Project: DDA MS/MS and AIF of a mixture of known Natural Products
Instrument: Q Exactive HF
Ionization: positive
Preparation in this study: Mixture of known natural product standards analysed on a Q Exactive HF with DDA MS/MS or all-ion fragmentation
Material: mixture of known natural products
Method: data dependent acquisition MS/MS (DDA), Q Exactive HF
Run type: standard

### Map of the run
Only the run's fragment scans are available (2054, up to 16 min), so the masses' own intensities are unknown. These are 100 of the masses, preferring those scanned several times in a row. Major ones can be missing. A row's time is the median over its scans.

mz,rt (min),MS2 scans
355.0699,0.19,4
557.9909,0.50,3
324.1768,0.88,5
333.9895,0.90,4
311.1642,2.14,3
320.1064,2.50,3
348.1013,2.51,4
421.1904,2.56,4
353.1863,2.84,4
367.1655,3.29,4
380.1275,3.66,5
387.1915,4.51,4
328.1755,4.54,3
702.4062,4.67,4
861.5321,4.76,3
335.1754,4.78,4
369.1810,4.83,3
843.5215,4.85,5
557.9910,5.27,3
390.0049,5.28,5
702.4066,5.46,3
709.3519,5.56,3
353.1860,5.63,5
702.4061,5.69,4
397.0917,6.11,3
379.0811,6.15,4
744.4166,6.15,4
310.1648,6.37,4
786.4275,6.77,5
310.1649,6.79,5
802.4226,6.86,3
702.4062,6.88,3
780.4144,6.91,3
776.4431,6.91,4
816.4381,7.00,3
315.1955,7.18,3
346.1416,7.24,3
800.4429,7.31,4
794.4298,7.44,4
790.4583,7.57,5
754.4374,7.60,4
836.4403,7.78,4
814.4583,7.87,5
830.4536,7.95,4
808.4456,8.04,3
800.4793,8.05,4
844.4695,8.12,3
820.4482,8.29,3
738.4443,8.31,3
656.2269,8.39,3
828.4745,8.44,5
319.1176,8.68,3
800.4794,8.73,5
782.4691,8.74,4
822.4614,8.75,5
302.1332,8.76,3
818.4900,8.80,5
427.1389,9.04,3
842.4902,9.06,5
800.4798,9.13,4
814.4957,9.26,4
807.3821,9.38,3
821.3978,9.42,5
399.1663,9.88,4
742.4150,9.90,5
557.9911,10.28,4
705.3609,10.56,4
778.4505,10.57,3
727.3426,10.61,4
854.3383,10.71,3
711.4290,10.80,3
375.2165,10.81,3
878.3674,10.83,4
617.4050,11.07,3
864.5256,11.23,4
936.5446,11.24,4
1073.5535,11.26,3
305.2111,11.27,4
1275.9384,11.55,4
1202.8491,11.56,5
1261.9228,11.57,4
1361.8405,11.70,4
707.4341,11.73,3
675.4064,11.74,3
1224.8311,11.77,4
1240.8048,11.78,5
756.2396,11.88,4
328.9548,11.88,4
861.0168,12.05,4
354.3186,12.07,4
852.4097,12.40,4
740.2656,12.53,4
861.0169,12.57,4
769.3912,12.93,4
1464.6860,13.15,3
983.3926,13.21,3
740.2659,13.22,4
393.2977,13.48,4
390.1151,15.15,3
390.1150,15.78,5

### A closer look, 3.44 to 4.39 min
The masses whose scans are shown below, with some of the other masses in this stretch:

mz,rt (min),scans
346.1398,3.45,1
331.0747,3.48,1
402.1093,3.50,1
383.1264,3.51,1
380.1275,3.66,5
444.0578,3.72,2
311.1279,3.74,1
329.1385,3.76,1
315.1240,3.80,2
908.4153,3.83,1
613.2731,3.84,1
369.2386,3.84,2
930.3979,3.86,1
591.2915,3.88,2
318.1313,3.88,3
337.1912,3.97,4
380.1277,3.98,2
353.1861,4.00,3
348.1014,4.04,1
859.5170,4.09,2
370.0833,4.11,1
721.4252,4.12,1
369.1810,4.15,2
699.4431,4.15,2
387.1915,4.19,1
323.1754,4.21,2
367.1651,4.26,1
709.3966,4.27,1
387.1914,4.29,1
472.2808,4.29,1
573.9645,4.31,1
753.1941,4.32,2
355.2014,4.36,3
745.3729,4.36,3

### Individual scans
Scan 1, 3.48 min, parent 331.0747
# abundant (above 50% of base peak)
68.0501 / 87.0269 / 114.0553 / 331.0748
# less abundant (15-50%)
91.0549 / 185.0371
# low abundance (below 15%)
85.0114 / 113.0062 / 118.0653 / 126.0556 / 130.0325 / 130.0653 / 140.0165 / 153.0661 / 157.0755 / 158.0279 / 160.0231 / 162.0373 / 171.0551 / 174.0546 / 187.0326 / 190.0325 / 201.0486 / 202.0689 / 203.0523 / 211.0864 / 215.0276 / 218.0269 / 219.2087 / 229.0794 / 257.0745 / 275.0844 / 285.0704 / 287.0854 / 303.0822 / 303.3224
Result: Precursor loses CO2 to 287.0854, CH2O2 to 285.0704, C2H2O3 to 257.0745. Ion formula probably C16H15N2O4S+. (p = 0.82).
Candidates for C16H16N2O5S [M+H-H2O]+, with the chance of each: CC1=C(C(=O)O)N2C(=O)C(NC(=O)Cc3ccccc3)C2[S+]([O-])C1 (20%) | other (80%)

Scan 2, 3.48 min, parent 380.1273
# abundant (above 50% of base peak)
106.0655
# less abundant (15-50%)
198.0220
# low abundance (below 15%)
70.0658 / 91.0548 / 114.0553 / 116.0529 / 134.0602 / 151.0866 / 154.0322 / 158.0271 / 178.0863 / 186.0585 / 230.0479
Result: Likely formula C17H21N3O5S ([M+H]+, ion C17H22N3O5S+). (p = 0.97). Class: Carboxylic acids and derivatives.
Candidates for C17H21N3O5S [M+H]+, with the chance of each: COC(=O)C(NC(=O)C(N)c1ccccc1)C1NC(C(=O)O)=C(C)CS1 (in silico) (7%) | COC1(NC(=O)C(N)c2ccccc2)C(=O)N2C(C(=O)O)C(C)(C)SC21 (6%) | other (87%)

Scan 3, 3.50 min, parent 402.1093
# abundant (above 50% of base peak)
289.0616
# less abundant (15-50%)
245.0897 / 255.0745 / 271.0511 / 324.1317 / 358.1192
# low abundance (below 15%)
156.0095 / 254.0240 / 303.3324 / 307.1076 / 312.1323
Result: Precursor loses CO2 to 358.1192. Ion formula probably C17H21N3NaO5S+. (p = 0.82)

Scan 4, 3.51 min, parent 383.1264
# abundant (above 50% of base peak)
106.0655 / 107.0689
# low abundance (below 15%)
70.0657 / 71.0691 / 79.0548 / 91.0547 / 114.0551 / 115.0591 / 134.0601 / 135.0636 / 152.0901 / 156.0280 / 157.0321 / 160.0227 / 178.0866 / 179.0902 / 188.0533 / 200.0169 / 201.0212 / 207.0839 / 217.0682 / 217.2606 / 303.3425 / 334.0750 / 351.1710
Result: Fragments with one fitting formula: 114.0551 C5H8NO2+, 106.0655 C7H8N+, 91.0547 C7H7+.

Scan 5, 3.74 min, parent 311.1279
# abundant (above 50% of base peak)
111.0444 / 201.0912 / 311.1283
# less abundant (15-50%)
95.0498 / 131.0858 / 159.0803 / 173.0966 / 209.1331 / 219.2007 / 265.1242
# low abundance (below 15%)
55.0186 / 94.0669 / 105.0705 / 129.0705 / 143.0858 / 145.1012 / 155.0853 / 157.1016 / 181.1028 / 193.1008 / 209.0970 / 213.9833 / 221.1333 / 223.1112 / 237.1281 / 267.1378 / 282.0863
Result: Composition C19H19O4+; not identified further. (p = 1.00)

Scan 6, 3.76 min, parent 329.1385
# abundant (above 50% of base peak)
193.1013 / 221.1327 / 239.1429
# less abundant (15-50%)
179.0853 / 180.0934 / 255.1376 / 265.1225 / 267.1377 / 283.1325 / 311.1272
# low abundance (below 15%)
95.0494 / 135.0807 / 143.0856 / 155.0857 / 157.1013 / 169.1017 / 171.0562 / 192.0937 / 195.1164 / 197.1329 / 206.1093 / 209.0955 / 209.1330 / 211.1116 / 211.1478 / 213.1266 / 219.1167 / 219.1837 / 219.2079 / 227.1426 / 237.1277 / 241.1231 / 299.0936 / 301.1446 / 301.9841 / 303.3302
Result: Composition C19H21O5+; not identified further. (p = 1.00)

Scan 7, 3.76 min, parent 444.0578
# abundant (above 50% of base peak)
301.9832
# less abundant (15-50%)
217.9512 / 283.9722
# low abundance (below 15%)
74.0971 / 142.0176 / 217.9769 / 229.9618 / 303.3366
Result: Likely inorganic or metal-containing ion. (p = 0.80)

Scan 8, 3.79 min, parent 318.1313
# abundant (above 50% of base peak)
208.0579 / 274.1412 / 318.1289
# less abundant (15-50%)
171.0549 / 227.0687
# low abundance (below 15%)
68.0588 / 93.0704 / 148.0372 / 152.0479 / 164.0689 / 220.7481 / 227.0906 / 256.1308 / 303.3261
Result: Precursor loses CO2 to 274.1412, C3H9NO2 to 227.0687. Fragments with one fitting formula: 93.0704 C7H9+. Ranked ion formulas (unconfirmed): C15H21NNaO5+, score 0.23; C10H25NO8P+, score 0.15.

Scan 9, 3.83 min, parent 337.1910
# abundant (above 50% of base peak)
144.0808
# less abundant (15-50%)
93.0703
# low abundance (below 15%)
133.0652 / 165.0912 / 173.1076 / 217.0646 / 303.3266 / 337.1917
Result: Level 2: Catharanthine | C21H24N2O2 | [M+H]+ | CCC1=CC2CN3CCc4c([nH]c5ccccc45)C(C(=O)OC)(C2)C13

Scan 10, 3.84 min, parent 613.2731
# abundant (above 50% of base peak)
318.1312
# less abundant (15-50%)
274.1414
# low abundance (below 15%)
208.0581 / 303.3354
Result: Ion formula probably C30H42N2NaO10+. (p = 0.83)

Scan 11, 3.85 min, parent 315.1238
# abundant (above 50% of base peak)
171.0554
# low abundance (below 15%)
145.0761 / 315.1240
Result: Likely 1,3-di(quinolin-6-yl)urea, O=C(Nc1ccc2ncccc2c1)Nc1ccc2ncccc2c1 (C19H14N4O, [M+H]+). (p = 0.70). Class: Quinolines and derivatives.
Candidates for C19H14N4O [M+H]+, with the chance of each: 1,3-di(quinolin-6-yl)urea, O=C(Nc1ccc2ncccc2c1)Nc1ccc2ncccc2c1 (70%) | other (30%)

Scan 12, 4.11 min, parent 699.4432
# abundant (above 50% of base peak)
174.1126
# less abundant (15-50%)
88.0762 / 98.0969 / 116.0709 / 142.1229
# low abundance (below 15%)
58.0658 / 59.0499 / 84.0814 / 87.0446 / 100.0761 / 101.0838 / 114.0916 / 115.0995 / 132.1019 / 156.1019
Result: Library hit: O(C)C1C(O)CC(=O)OC(C)CC=CC=CC(OC2CCC(N(C)C)C(C)O2)C(C)CC(CC=O)C1OC1OC(C)C(O)C(N(C)C)C1O; C36H62N2O11; [M+H]+.

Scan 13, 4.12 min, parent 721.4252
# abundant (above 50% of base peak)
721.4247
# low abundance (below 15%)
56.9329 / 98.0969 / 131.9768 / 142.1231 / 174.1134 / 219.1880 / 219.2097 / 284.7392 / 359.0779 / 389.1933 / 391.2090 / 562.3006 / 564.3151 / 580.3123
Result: Elutes with scan 12, and the two masses fit one molecule, C36H62N2O11, as [M+H]+ there and [M+Na]+ here. Likely COC1C(O)CC(=O)OC(C)CC=CC=CC(OC2CCC(N(C)C)C(C)O2)C(C)CC(CC=O)C1OC1OC(C)C(O)C(N(C)C)C1O (C36H62N2O11, [M+Na]+). (p = 0.76).
Candidates for C36H62N2O11 [M+Na]+, with the chance of each: COC1C(O)CC(=O)OC(C)CC=CC=CC(OC2CCC(N(C)C)C(C)O2)C(C)CC(CC=O)C1OC1OC(C)C(O)C(N(C)C)C1O (76%) | COC1C(O)CC(=O)OC(C)CC=CC=CC(OC2CC(N(C)C)CC(C)O2)C(C)CC(CC=O)C1OC1OC(C)C(O)C(N(C)C)C1O (in silico) (3%) | other (21%)

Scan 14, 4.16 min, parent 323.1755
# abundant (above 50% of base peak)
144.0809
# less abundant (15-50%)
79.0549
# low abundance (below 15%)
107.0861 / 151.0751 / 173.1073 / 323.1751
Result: Composition C20H23N2O2+; not identified further. (p = 1.00)

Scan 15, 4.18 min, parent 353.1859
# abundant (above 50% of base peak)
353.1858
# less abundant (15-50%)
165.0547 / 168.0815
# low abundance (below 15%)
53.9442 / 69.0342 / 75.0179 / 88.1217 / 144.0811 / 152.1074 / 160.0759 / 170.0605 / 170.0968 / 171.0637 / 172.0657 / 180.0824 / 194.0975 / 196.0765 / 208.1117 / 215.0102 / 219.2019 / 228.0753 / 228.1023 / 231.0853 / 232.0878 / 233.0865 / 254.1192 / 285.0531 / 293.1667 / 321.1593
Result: Precursor loses CH4O to 321.1593. [M+H]+ of C21H24N2O3; best candidate, uncertain: CCC12CC(C(=O)OC)C3=Nc4ccccc4C34CCN(CC3OC31)C42. (p = 0.52).
Candidates for C21H24N2O3 [M+H]+, with the chance of each: CCC12CC(C(=O)OC)C3=Nc4ccccc4C34CCN(CC3OC31)C42 (52%) | CCC12CCC(=O)N3CCC4(C(=C(C(=O)OC)C1)Nc1ccccc14)C32 (9%) | CCC1CC2CC(C(=O)OC)=C3Nc4ccccc4C34CCN(C1=O)C24 (9%) | other (30%)

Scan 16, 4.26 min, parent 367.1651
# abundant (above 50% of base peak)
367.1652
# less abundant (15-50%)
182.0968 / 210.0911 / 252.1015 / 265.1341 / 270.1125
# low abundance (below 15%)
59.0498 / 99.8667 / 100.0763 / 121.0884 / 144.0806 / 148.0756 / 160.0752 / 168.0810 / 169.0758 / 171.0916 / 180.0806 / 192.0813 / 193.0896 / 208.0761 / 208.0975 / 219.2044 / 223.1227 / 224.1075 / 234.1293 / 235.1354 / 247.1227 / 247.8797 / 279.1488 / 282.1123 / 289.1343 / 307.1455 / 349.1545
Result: Likely formula C21H22N2O4 ([M+H]+, ion C21H23N2O4+). (p = 0.85)

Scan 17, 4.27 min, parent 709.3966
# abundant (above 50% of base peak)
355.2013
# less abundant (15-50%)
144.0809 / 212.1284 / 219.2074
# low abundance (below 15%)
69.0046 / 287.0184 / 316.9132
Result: Composition C42H53N4O6+; not identified further. (p = 1.00)

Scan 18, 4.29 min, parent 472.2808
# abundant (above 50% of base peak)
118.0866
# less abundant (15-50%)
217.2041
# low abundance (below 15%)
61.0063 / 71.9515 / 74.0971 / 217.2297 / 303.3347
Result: Fragments with one fitting formula: 118.0866 C5H12NO2+. Ranked ion formulas (unconfirmed): C26H38N3O5+, score 0.12.

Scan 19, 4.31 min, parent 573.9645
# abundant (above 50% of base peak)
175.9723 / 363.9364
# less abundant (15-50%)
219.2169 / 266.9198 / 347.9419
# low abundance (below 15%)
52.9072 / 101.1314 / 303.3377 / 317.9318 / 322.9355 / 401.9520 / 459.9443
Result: Likely inorganic or metal-containing ion. (p = 0.80)

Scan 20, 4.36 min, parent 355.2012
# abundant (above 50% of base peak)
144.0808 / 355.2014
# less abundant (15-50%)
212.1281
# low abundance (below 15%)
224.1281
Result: Yohimbine, C21H26N2O3, [M+H]+, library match (level 2). SMILES COC(=O)C1C(O)CCC2CN3CCc4c([nH]c5ccccc45)C3CC21

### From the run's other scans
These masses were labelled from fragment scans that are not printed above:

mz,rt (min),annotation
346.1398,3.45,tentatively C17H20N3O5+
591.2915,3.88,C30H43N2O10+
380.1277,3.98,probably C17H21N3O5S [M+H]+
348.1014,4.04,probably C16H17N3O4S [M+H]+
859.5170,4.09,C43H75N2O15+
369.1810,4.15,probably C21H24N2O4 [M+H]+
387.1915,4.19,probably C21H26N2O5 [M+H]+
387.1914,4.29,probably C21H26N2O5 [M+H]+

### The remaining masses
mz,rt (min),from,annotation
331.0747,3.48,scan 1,tentatively C16H15N2O4S+
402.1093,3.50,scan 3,tentatively C17H21N3NaO5S+
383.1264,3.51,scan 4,unlabelled
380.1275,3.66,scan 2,probably C17H21N3O5S [M+H]+
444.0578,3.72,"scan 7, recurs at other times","probably an inorganic or metal-containing ion (perhaps background, or a peak's tail)"
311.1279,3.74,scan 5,C19H19O4+
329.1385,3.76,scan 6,C19H21O5+
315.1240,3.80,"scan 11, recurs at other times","likely 1,3-di(quinolin-6-yl)urea, C19H14N4O [M+H]+ (perhaps background, or a peak's tail)"
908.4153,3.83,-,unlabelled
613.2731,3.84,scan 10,tentatively C30H42N2NaO10+
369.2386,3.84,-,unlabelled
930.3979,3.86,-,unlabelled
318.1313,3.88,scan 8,unlabelled
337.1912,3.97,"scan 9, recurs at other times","putatively Catharanthine, C21H24N2O2 [M+H]+ (perhaps background, or a peak's tail)"
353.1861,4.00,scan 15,"tentatively CCC12CC(C(=O)OC)C3=Nc4ccccc4C34CCN(CC3OC31)C42, C21H24N2O3 [M+H]+"
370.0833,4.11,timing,probably [M+Na]+ of the molecule that gives 348.1014 (C16H17N3O4S)
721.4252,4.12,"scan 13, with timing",probably [M+Na]+ of the molecule that gives 699.4431 (C36H62N2O11)
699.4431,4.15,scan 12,"putatively COC1C(O)CC(=O)OC(C)CC=CC=CC(OC2CCC(N(C)C)C(C)O2)C(C)CC(CC=O)C1OC1OC(C)C(O)C(N(C)C)C1O, C36H62N2O11 [M+H]+"
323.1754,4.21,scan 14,C20H23N2O2+
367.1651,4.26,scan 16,probably C21H22N2O4 [M+H]+
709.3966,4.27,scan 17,C42H53N4O6+
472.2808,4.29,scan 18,unlabelled
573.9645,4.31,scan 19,probably an inorganic or metal-containing ion
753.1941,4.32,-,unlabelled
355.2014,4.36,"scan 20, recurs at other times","putatively Yohimbine, C21H26N2O3 [M+H]+ (perhaps background, or a peak's tail)"
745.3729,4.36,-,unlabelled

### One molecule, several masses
- At 4.04 min, 2 masses probably come from one molecule, C16H17N3O4S: 348.1014 [M+H]+ and 370.0833 [M+Na]+.
- At 4.15 min, 2 masses probably come from one molecule, putatively COC1C(O)CC(=O)OC(C)CC=CC=CC(OC2CCC(N(C)C)C(C)O2)C(C)CC(CC=O)C1OC1OC(C)C(O)C(N(C)C)C1O (C36H62N2O11): 699.4431 [M+H]+ and 721.4252 [M+Na]+.